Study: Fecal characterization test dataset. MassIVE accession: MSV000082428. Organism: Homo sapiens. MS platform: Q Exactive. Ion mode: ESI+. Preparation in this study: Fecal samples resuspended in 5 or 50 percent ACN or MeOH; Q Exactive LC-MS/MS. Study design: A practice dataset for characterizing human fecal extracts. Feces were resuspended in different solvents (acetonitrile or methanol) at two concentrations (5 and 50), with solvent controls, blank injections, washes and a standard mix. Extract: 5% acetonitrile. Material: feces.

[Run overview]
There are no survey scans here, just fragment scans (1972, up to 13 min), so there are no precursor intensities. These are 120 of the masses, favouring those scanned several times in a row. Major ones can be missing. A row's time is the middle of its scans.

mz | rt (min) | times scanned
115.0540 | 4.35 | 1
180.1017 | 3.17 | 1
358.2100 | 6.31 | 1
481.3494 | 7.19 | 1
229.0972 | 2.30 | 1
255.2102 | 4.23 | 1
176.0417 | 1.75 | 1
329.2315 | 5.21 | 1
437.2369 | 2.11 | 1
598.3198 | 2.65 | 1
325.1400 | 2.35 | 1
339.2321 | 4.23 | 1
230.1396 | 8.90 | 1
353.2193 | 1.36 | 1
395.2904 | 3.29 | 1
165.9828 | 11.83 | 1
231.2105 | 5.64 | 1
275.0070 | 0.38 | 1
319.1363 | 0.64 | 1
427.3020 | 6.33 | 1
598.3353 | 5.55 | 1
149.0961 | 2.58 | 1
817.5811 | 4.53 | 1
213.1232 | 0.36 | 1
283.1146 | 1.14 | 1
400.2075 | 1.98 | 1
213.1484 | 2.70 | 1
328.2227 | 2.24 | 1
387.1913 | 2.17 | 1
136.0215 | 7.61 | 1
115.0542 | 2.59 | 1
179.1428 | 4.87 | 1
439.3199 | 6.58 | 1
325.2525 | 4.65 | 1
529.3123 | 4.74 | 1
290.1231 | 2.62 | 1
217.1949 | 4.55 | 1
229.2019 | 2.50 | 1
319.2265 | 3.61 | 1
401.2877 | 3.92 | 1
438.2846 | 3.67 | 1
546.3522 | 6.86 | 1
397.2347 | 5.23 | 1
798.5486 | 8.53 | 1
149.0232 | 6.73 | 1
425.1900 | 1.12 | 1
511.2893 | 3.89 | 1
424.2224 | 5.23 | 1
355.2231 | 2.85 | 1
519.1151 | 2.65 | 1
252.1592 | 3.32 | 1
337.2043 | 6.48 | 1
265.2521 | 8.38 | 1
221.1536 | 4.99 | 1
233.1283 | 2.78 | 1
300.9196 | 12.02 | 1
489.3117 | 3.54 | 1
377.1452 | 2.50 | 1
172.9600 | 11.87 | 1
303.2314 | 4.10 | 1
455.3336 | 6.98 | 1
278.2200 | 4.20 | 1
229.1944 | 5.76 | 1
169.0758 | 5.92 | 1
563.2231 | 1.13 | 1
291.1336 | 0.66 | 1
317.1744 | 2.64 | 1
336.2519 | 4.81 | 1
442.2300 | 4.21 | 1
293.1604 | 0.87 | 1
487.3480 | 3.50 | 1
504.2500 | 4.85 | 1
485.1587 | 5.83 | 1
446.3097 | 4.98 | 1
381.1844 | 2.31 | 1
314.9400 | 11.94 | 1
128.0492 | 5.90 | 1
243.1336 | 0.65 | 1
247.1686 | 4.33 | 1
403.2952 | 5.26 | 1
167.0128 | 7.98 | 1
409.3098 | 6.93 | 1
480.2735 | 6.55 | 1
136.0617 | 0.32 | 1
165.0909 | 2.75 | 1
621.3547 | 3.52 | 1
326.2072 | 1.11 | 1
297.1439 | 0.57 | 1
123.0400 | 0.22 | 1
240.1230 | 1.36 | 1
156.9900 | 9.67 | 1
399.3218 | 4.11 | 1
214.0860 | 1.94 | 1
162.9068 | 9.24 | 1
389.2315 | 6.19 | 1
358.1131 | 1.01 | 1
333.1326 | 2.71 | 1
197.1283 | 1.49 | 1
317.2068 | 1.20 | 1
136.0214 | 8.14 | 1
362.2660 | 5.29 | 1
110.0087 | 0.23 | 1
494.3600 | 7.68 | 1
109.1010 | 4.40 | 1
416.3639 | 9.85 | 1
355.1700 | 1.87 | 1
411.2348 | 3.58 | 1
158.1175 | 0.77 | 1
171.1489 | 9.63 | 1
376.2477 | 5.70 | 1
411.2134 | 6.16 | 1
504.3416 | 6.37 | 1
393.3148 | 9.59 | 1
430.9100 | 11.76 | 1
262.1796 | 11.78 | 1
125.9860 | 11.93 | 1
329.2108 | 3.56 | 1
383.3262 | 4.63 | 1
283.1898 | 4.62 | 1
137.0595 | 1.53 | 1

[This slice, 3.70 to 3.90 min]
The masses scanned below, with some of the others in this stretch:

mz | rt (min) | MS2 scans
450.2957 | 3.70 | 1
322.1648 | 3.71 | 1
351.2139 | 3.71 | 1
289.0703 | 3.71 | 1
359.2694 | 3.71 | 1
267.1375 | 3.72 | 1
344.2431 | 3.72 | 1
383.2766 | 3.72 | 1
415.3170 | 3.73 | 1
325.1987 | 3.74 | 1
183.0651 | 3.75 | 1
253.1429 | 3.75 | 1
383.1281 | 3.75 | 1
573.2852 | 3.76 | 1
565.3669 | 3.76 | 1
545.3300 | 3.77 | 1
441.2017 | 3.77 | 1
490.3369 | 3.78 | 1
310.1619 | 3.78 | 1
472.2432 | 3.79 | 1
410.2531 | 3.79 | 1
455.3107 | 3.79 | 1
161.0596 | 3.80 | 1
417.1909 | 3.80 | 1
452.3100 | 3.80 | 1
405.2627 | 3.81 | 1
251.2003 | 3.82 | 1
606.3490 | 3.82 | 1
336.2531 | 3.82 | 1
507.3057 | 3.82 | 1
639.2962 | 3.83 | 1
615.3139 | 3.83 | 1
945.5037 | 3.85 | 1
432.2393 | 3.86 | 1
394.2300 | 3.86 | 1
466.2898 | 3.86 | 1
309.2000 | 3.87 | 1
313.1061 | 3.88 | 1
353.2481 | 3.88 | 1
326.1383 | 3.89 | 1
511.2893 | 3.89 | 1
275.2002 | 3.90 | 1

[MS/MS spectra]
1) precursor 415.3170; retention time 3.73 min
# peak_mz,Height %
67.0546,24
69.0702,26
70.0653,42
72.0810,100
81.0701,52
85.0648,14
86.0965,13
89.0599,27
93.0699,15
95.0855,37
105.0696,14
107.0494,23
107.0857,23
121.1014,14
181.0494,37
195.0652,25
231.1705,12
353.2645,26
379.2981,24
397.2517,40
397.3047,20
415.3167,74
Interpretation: Ion C22H43N2O5+, likely [M+H]+ of C22H42N2O5; structure open. A better scan would help confirm this. Estimated probability 0.78.
Fragment ions: 415.3167 = C22H43N2O5+ precursor; 397.3047 = C22H41N2O4+ loss of H2O; 231.1705 = C11H23N2O3+; 195.0652 = C10H11O4+; 181.0494 = C9H9O4+; 121.1014 = C9H13+; 107.0857 = C8H11+; 107.0494 = C7H7O+; 105.0696 = C8H9+; 95.0855 = C7H11+; 93.0699 = C7H9+; 86.0965 = C5H12N+; 85.0648 = C5H9O+; 81.0701 = C6H9+; 72.0810 = C4H10N+; 70.0653 = C4H8N+; 69.0702 = C5H9+; 67.0546 = C5H7+

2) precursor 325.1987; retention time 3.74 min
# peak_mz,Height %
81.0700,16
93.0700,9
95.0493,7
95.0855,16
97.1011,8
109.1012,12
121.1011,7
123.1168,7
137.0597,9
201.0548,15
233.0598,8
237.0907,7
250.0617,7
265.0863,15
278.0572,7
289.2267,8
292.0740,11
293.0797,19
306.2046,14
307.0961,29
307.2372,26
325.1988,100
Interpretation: By mass alone: 123.1168 C9H15+, 121.1011 C9H13+, 109.1012 C8H13+, 97.1011 C7H13+, 95.0855 C7H11+, 95.0493 C6H7O+, 93.0700 C7H9+, 81.0700 C6H9+.

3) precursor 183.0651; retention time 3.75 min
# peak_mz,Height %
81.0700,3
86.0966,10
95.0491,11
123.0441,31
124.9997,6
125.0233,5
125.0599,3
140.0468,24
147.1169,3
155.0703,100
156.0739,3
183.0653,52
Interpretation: Tentatively Syringaldehyde, COc1cc(C=O)cc(OC)c1O (C9H10O4, [M+H]+). Estimated probability 0.69. Class: Phenols.
Structure candidates for C9H10O4 [M+H]+, most likely first: Syringaldehyde, COc1cc(C=O)cc(OC)c1O, p=0.69; something else, p=0.31
Fragment ions: 183.0653 = C9H11O4+ precursor; 155.0703 = C8H11O3+ loss of CO; 140.0468 = C7H8O3+•; 125.0233 = C6H5O3+ loss of C3H6O; 123.0441 = C7H7O2+ loss of C2H4O2; 95.0491 = C6H7O+ loss of C3H4O3

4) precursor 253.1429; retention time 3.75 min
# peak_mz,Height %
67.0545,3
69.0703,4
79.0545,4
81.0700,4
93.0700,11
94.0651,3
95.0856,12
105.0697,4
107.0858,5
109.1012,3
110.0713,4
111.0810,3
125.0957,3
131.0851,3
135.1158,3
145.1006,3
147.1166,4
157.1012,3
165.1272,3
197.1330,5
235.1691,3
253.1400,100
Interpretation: Losses from the precursor: C6H10O4 to 107.0858. Ranked ion formulas (unconfirmed): C14H21O4+ 0.63. Top candidate: [M+H]+ of C14H20O4. Assuming C14H21O4+: peaks explained: 165.1272 C11H17O+, 157.1012 C12H13+, 147.1166 C11H15+, 145.1006 C11H13+, 131.0851 C10H11+, 125.0957 C8H13O+, 111.0810 C7H11O+, 109.1012 C8H13+, 107.0858 C8H11+, 105.0697 C8H9+, 95.0856 C7H11+, 93.0700 C7H9+, 81.0700 C6H9+, 79.0545 C6H7+, 69.0703 C5H9+, 67.0545 C5H7+.

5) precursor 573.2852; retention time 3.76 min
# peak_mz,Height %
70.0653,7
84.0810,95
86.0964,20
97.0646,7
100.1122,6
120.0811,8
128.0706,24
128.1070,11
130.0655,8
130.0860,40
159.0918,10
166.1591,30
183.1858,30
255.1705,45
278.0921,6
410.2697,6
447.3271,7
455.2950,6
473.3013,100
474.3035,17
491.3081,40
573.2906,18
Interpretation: By mass alone: 166.1591 C11H20N+, 159.0918 C10H11N2+, 130.0860 C6H12NO2+, 130.0655 C9H8N+, 128.1070 C7H14NO+, 128.0706 C6H10NO2+, 120.0811 C8H10N+, 100.1122 C6H14N+, 97.0646 C6H9O+, 86.0964 C5H12N+, 84.0810 C5H10N+, 70.0653 C4H8N+.

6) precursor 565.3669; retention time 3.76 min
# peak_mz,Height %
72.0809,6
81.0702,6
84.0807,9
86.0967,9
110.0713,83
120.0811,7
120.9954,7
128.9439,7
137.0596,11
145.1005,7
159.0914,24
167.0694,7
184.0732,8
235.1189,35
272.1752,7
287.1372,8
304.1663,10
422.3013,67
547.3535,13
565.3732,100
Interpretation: By mass alone: 159.0914 C10H11N2+, 145.1005 C11H13+, 120.0811 C8H10N+, 110.0713 C5H8N3+, 86.0967 C5H12N+, 84.0807 C5H10N+, 81.0702 C6H9+, 72.0809 C4H10N+.

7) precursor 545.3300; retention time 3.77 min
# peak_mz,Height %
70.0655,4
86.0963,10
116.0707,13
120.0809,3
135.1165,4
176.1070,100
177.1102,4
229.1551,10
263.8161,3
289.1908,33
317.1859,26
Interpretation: Ion C29H45N4O6+, likely [M+H]+ of C29H44N4O6; structure open. Estimated probability 0.78.
Fragment ions: 317.1859 = C18H25N2O3+; 289.1908 = C17H25N2O2+; 229.1551 = C11H21N2O3+; 176.1070 = C11H14NO+; 116.0707 = C5H10NO2+; 86.0963 = C5H12N+; 70.0655 = C4H8N+

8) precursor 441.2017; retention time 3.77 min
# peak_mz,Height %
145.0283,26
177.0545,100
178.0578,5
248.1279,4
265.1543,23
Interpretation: Putatively Diferuloyl putrescine (C24H28N2O6, [M+H]+): COc1cc(C=CC(=O)NCCCCNC(=O)C=Cc2ccc(O)c(OC)c2)ccc1O Isomers are not excluded. (Phenols).
Fragment ions: 265.1543 = C14H21N2O3+ (piece *NCCCCNC(=O)C=Cc1ccc(O)c(OC)c1); 248.1279 = C14H18NO3+ (piece *CCCCNC(=O)C=Cc1ccc(O)c(OC)c1); 177.0545 = C10H9O3+ feruloyl acylium; 145.0283 = C9H5O2+

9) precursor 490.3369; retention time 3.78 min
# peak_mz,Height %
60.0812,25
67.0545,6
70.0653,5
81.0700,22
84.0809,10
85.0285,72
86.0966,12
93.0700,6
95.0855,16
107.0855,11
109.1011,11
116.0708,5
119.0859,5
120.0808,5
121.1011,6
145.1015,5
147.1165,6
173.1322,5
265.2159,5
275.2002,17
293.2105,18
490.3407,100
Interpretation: By mass alone: 173.1322 C13H17+, 147.1165 C11H15+, 145.1015 C11H13+, 121.1011 C9H13+, 120.0808 C8H10N+, 119.0859 C9H11+, 116.0708 C5H10NO2+, 109.1011 C8H13+, 107.0855 C8H11+, 95.0855 C7H11+, 93.0700 C7H9+, 86.0966 C5H12N+, 85.0285 C4H5O2+, 84.0809 C5H10N+, 81.0700 C6H9+, 70.0653 C4H8N+, 67.0545 C5H7+, 60.0812 C3H10N+.

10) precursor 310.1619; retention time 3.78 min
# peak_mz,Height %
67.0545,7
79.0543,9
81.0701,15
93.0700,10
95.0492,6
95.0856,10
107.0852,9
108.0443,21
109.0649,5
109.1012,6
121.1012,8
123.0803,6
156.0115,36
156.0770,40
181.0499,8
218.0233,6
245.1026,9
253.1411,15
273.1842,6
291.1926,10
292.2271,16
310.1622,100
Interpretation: By mass alone: 123.0803 C8H11O+, 121.1012 C9H13+, 109.1012 C8H13+, 109.0649 C7H9O+, 108.0443 C6H6NO+, 107.0852 C8H11+, 95.0856 C7H11+, 95.0492 C6H7O+, 93.0700 C7H9+, 81.0701 C6H9+, 79.0543 C6H7+, 67.0545 C5H7+.

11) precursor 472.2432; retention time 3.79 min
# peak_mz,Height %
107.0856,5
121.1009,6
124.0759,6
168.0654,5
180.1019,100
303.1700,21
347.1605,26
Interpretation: By mass alone: 168.0654 C8H10NO3+, 124.0759 C7H10NO+, 121.1009 C9H13+. Ranked ion formulas (unconfirmed): C25H34N3O6+ 0.46.

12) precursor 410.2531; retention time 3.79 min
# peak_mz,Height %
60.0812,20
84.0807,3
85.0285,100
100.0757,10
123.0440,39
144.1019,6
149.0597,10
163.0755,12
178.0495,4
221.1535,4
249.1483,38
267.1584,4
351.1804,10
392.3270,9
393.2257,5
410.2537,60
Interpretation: Level 3: CAR 15:4;O2 | C22H35NO6 | [M+H]+. The places of the oxygens and of any double bond are not determined.
Fragment ions: 410.2537 = C22H36NO6+ precursor; 393.2257 = C22H33O6+ loss of NH3; 351.1804 = C19H27O6+ loss of C3H9N; 267.1584 = C15H23O4+; 249.1483 = C15H21O3+; 163.0755 = C10H11O2+; 149.0597 = C9H9O2+; 144.1019 = C7H14NO2+; 123.0440 = C7H7O2+; 100.0757 = C5H10NO+; 85.0285 = C4H5O2+; 60.0812 = C3H10N+

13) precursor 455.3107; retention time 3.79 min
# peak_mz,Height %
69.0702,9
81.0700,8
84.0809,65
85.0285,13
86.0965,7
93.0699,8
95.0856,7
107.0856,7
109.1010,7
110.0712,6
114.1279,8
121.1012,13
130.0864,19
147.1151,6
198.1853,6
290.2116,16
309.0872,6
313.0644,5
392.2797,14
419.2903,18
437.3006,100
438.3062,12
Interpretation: Ion C24H43N2O6+, likely [M+H]+ of C24H42N2O6; structure open. Estimated probability 0.70.
Fragment ions: 437.3006 = C24H41N2O5+ loss of H2O; 419.2903 = C24H39N2O4+ loss of 2 H2O; 392.2797 = C23H38NO4+ loss of CH5NO2; 290.2116 = C18H28NO2+; 198.1853 = C12H24NO+; 130.0864 = C6H12NO2+; 121.1012 = C9H13+; 114.1279 = C7H16N+; 109.1010 = C8H13+; 107.0856 = C8H11+; 95.0856 = C7H11+; 93.0699 = C7H9+; 86.0965 = C5H12N+; 85.0285 = C4H5O2+; 84.0809 = C5H10N+; 81.0700 = C6H9+; 69.0702 = C5H9+

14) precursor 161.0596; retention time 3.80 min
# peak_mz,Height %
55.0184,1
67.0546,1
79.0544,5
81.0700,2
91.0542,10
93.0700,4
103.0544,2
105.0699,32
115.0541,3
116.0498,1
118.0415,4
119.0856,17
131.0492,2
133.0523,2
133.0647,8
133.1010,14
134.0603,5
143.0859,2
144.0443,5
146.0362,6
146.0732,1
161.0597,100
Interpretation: Ion formula C10H9O2+; adduct and structure open. Estimated probability 1.00.
Structure candidates, most likely first: 2-Methoxycinnamic acid, COc1ccccc1C=CC(=O)O as [M+H-H2O]+, p=0.35; 6-Methylcoumarin, Cc1ccc2oc(=O)ccc2c1 as [M+H]+, p=0.03; something else, p=0.62
Fragment ions: 161.0597 = C10H9O2+ precursor; 146.0362 = C9H6O2+•; 133.0647 = C9H9O+ loss of CO; 131.0492 = C9H7O+ loss of CH2O; 118.0415 = C8H6O+•; 115.0541 = C9H7+ loss of CH2O2; 105.0699 = C8H9+ loss of C2O2; 103.0544 = C8H7+ loss of C2H2O2; 91.0542 = C7H7+ loss of C3H2O2; 79.0544 = C6H7+ loss of C4H2O2; 55.0184 = C3H3O+

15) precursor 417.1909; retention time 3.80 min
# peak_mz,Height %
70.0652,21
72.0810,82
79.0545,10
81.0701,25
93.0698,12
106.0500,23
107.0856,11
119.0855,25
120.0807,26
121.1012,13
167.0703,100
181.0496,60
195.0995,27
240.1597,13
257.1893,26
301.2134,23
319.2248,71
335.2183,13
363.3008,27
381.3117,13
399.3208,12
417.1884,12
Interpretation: By mass alone: 121.1012 C9H13+, 120.0807 C8H10N+, 119.0855 C9H11+, 107.0856 C8H11+, 106.0500 C3H8NO3+, 93.0698 C7H9+, 81.0701 C6H9+, 79.0545 C6H7+, 72.0810 C4H10N+, 70.0652 C4H8N+.

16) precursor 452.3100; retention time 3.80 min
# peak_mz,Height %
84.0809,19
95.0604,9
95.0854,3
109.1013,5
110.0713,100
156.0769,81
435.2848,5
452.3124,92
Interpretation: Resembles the [M+H-H2O]+ spectrum of His-CA (CC(CCC(=O)NC(Cc1c[nH]cn1)C(=O)O)C1CCC2C3C(O)CC4CC(O)CCC4(C)C3CC(O)C12C, m/z 528.3432); the precursor differs by -C6H4. 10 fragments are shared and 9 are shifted. Ion formula C24H42N3O5+. The link is tentative.
Fragment ions: 452.3124 = C24H42N3O5+ precursor; 156.0769 = C6H10N3O2+; 110.0713 = C5H8N3+; 109.1013 = C8H13+; 95.0854 = C7H11+; 95.0604 = C5H7N2+

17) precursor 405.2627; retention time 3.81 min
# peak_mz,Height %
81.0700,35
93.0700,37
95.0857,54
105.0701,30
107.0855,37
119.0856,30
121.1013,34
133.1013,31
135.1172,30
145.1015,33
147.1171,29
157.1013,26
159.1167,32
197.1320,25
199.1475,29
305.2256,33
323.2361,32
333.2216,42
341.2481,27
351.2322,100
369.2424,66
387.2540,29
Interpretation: Ion C24H37O5+, likely [M+H]+ of C24H36O5; structure open. Estimated probability 0.88. Class: Steroids and steroid derivatives.
Structure candidates for C24H36O5 [M+H]+, most likely first: 6,7-diketolithocholic acid, CC(CCC(=O)O)C1CCC2C3C(=O)C(=O)C4CC(O)CCC4(C)C3CCC12C, p=0.07; 2beta,3beta-Dihydroxy-6-oxo-5alpha-chol-7-en-24-oic acid, CC(CCC(=O)O)C1CCC2C3=CC(=O)C4CC(O)C(O)CC4(C)C3CCC21C, p=0.04; something else, p=0.89
Fragment ions: 387.2540 = C24H35O4+ loss of H2O; 369.2424 = C24H33O3+ loss of 2 H2O; 351.2322 = C24H31O2+ loss of 3 H2O; 341.2481 = C23H33O2+ loss of CH2O2 + H2O; 333.2216 = C24H29O+; 323.2361 = C23H31O+; 305.2256 = C23H29+; 199.1475 = C15H19+; 197.1320 = C15H17+; 159.1167 = C12H15+; 157.1013 = C12H13+; 147.1171 = C11H15+; 145.1015 = C11H13+; 135.1172 = C10H15+; 133.1013 = C10H13+; 121.1013 = C9H13+; 119.0856 = C9H11+; 107.0855 = C8H11+; 105.0701 = C8H9+; 95.0857 = C7H11+; 93.0700 = C7H9+; 81.0700 = C6H9+

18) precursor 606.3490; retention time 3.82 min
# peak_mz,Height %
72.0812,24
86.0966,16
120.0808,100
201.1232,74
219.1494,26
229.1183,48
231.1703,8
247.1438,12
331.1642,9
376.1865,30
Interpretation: Ion C30H48N5O8+, likely [M+H]+ of C30H47N5O8; structure open. Estimated probability 0.99. Class: Carboxylic acids and derivatives.
Fragment ions: 376.1865 = C19H26N3O5+; 331.1642 = C18H23N2O4+; 247.1438 = C14H19N2O2+; 231.1703 = C11H23N2O3+; 229.1183 = C10H17N2O4+; 219.1494 = C13H19N2O+; 201.1232 = C9H17N2O3+; 120.0808 = C8H10N+; 86.0966 = C5H12N+; 72.0812 = C4H10N+

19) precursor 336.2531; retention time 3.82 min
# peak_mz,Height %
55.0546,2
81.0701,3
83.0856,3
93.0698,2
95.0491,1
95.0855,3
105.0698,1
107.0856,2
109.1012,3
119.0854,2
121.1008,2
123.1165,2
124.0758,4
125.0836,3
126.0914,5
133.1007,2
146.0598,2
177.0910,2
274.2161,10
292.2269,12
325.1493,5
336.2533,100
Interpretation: Ion formula C20H34NO3+; adduct and structure open. Estimated probability 0.92.
Fragment ions: 336.2533 = C20H34NO3+ precursor; 292.2269 = C18H30NO2+ loss of C2H4O; 274.2161 = C18H28NO+ loss of C2H6O2; 177.0910 = C11H13O2+; 146.0598 = C9H8NO+; 133.1007 = C10H13+; 126.0914 = C7H12NO+; 124.0758 = C7H10NO+; 123.1165 = C9H15+; 121.1008 = C9H13+; 119.0854 = C9H11+; 109.1012 = C8H13+; 107.0856 = C8H11+; 105.0698 = C8H9+; 95.0855 = C7H11+; 95.0491 = C6H7O+; 93.0698 = C7H9+; 83.0856 = C6H11+; 81.0701 = C6H9+; 55.0546 = C4H7+

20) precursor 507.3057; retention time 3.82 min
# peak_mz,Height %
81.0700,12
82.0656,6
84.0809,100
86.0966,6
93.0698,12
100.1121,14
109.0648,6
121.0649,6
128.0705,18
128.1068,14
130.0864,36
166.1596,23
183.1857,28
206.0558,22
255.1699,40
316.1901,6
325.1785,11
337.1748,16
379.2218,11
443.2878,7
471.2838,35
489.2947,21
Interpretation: Losses from the precursor: H2O to 489.2947, 2 H2O to 471.2838. Ranked ion formulas (unconfirmed): C27H43N2O7+ 0.84. Top candidate: [M+H]+ of C27H42N2O7. Assuming C27H43N2O7+: fragments: 489.2947 C27H41N2O6+, 471.2838 C27H39N2O5+, 379.2218 C20H31N2O5+, 337.1748 C17H25N2O5+, 316.1901 C19H26NO3+, 255.1699 C13H23N2O3+, 183.1857 C11H23N2+, 166.1596 C11H20N+, 130.0864 C6H12NO2+, 128.1068 C7H14NO+, 128.0705 C6H10NO2+, 121.0649 C8H9O+, 109.0648 C7H9O+, 100.1121 C6H14N+, 93.0698 C7H9+, 86.0966 C5H12N+, 84.0809 C5H10N+, 82.0656 C5H8N+, 81.0700 C6H9+.

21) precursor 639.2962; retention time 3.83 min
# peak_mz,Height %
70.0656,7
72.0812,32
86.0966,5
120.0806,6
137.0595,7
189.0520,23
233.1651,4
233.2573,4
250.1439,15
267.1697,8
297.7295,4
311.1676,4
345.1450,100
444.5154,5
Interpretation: By mass alone: 120.0806 C8H10N+, 86.0966 C5H12N+, 72.0812 C4H10N+, 70.0656 C4H8N+.

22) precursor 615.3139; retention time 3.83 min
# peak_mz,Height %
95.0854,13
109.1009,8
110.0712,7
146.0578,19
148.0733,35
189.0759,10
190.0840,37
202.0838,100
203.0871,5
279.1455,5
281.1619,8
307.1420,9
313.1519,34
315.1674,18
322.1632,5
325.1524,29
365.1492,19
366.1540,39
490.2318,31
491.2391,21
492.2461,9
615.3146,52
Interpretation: Tentatively Urobilinogen, CCC1=C(C)C(Cc2[nH]c(Cc3[nH]c(CC4NC(=O)C(C)=C4CC)c(C)c3CCC(=O)O)c(CCC(=O)O)c2C)NC1=O (C33H44N4O6, [M+Na]+). Estimated probability 0.62. Class: Tetrapyrroles and derivatives.
Structure candidates for C33H44N4O6 [M+Na]+, most likely first: Urobilinogen, CCC1=C(C)C(Cc2[nH]c(Cc3[nH]c(CC4NC(=O)C(C)=C4CC)c(C)c3CCC(=O)O)c(CCC(=O)O)c2C)NC1=O, p=0.62; CCC1=C(C)C(Cc2[nH]c(Cc3[nH]c(CC4NC(=O)C(CC)=C4C)c(C)c3CCC(=O)O)c(CCC(=O)O)c2C)NC1=O, p=0.04; something else, p=0.34
Fragment ions: 615.3146 = C33H44N4NaO6+ precursor; 492.2461 = C26H35N3NaO5+; 491.2391 = C28H36NaO6+; 365.1492 = C21H21N2O4+; 325.1524 = C17H22N2NaO3+; 322.1632 = C15H25NNaO5+; 313.1519 = C16H22N2NaO3+; 307.1420 = C17H20N2NaO2+; 281.1619 = C16H22N2NaO+; 202.0838 = C10H13NNaO2+; 190.0840 = C9H13NNaO2+; 189.0759 = C8H13O5+; 148.0733 = C7H11NNaO+; 146.0578 = C7H9NNaO+; 110.0712 = C5H8N3+; 109.1009 = C8H13+; 95.0854 = C7H11+

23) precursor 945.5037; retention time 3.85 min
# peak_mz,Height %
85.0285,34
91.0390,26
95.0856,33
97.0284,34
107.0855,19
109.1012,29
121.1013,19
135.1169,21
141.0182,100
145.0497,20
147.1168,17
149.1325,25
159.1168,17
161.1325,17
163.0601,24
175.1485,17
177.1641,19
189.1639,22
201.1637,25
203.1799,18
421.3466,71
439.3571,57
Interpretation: Ion C47H77O19+, likely [M+H]+ of C47H76O19; structure open. Estimated probability 0.99.
Structure candidates for C47H76O19 [M+H]+, most likely first: Kudzusaponin SA2, CC1(C)CC2C3=CCC4C5(C)CCC(OC6OC(C(=O)O)C(O)C(O)C6OC6OC(CO)C(O)C(O)C6O)C(C)(CO)C5CCC4(C)C3(C)CCC2(C)C(OC2OCC(O)C(O)C2O)C1O, p=0.15; something else, p=0.85
Fragment ions: 439.3571 = C30H47O2+; 421.3466 = C30H45O+; 203.1799 = C15H23+; 201.1637 = C15H21+; 189.1639 = C14H21+; 177.1641 = C13H21+; 175.1485 = C13H19+; 163.0601 = C6H11O5+; 161.1325 = C12H17+; 159.1168 = C12H15+; 149.1325 = C11H17+; 147.1168 = C11H15+; 145.0497 = C6H9O4+; 141.0182 = C6H5O4+; 135.1169 = C10H15+; 121.1013 = C9H13+; 109.1012 = C8H13+; 107.0855 = C8H11+; 97.0284 = C5H5O2+; 95.0856 = C7H11+; 91.0390 = C3H7O3+; 85.0285 = C4H5O2+

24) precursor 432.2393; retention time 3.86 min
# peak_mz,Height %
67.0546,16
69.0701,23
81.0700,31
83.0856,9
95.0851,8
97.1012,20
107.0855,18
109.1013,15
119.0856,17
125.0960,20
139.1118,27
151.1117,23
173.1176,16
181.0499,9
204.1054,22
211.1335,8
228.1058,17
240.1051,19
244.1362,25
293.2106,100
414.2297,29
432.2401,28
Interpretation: Losses from the precursor: H2O to 414.2297. Ranked ion formulas (unconfirmed): C21H38NO6S+ 0.54. Top candidate: [M+H]+ of C21H37NO6S. Assuming C21H38NO6S+: fragment formulas: 414.2297 C21H36NO5S+, 293.2106 C18H29O3+, 244.1362 C12H22NO2S+, 240.1051 C12H18NO2S+, 228.1058 C11H18NO2S+, 211.1335 C12H19O3+, 204.1054 C9H18NO2S+, 181.0499 C9H9O4+, 173.1176 C9H17O3+, 151.1117 C10H15O+, 139.1118 C9H15O+, 125.0960 C8H13O+, 119.0856 C9H11+, 109.1013 C8H13+, 107.0855 C8H11+, 97.1012 C7H13+, 95.0851 C7H11+, 83.0856 C6H11+, 81.0700 C6H9+, 69.0701 C5H9+, 67.0546 C5H7+.

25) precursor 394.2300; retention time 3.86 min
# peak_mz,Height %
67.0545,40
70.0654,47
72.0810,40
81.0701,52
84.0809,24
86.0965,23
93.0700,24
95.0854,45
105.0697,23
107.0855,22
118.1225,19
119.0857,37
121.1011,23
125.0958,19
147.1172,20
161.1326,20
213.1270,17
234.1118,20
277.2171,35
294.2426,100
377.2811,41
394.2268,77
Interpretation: By mass alone: 161.1326 C12H17+, 147.1172 C11H15+, 125.0958 C8H13O+, 121.1011 C9H13+, 119.0857 C9H11+, 118.1225 C6H16NO+, 107.0855 C8H11+, 105.0697 C8H9+, 95.0854 C7H11+, 93.0700 C7H9+, 86.0965 C5H12N+, 84.0809 C5H10N+, 81.0701 C6H9+, 72.0810 C4H10N+, 70.0654 C4H8N+, 67.0545 C5H7+.

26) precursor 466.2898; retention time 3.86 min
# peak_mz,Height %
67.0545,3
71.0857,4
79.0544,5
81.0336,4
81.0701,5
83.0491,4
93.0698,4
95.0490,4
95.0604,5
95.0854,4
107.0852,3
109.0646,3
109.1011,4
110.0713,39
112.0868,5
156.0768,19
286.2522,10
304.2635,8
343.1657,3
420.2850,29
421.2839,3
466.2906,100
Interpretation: Best ion formula, uncertain: C24H40N3O6+. Estimated probability 0.64.
Fragment ions: 466.2906 = C24H40N3O6+ precursor; 420.2850 = C23H38N3O4+ loss of CH2O2; 304.2635 = C20H34NO+; 286.2522 = C20H32N+; 156.0768 = C6H10N3O2+; 112.0868 = C5H10N3+; 110.0713 = C5H8N3+; 109.1011 = C8H13+; 109.0646 = C7H9O+; 107.0852 = C8H11+; 95.0854 = C7H11+; 95.0604 = C5H7N2+; 95.0490 = C6H7O+; 93.0698 = C7H9+; 83.0491 = C5H7O+; 81.0701 = C6H9+; 81.0336 = C5H5O+; 79.0544 = C6H7+; 71.0857 = C5H11+; 67.0545 = C5H7+

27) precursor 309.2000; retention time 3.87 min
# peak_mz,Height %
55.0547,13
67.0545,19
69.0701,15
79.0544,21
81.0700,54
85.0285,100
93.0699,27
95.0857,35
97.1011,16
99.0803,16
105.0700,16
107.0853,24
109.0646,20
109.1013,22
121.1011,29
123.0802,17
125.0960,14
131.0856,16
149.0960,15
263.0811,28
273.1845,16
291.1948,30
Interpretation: By mass alone: 149.0960 C10H13O+, 131.0856 C10H11+, 125.0960 C8H13O+, 123.0802 C8H11O+, 121.1011 C9H13+, 109.1013 C8H13+, 109.0646 C7H9O+, 107.0853 C8H11+, 105.0700 C8H9+, 99.0803 C6H11O+, 97.1011 C7H13+, 95.0857 C7H11+, 93.0699 C7H9+, 85.0285 C4H5O2+, 81.0700 C6H9+, 79.0544 C6H7+, 69.0701 C5H9+, 67.0545 C5H7+, 55.0547 C4H7+.

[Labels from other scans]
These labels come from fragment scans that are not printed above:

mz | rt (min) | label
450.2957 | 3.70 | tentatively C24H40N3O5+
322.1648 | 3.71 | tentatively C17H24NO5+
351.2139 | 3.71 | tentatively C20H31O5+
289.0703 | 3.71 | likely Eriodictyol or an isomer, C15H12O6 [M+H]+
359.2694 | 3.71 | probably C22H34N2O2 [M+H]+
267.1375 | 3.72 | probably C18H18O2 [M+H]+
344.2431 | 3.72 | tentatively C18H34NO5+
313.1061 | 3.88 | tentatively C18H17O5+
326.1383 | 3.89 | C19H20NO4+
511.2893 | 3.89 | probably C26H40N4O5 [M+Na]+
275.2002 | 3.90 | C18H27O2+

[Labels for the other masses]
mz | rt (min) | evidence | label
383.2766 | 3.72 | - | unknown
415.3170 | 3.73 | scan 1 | probably C22H42N2O5 [M+H]+
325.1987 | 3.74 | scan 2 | unknown
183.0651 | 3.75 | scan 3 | tentatively Syringaldehyde, C9H10O4 [M+H]+
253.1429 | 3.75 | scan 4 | unknown
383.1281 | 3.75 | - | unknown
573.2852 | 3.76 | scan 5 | unknown
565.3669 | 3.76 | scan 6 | unknown
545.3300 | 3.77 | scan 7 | probably C29H44N4O6 [M+H]+
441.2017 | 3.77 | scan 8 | putatively Diferuloyl putrescine, C24H28N2O6 [M+H]+
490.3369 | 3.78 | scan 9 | unknown
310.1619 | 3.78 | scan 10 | unknown
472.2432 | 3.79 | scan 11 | unknown
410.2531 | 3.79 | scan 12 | CAR 15:4;O2, C22H35NO6 [M+H]+
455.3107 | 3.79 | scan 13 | probably C24H42N2O6 [M+H]+
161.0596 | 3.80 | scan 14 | C10H9O2+
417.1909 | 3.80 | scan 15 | unknown
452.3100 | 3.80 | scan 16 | C24H42N3O5+
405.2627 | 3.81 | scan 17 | probably C24H36O5 [M+H]+
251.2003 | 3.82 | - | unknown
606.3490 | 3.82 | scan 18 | probably C30H47N5O8 [M+H]+
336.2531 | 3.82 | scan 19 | C20H34NO3+
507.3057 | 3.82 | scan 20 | unknown
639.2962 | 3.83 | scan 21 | unknown
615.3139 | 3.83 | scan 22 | tentatively Urobilinogen, C33H44N4O6 [M+Na]+
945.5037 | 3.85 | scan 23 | probably C47H76O19 [M+H]+
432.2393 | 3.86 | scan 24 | unknown
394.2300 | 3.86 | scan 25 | unknown
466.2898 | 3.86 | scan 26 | tentatively C24H40N3O6+
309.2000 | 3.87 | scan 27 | unknown
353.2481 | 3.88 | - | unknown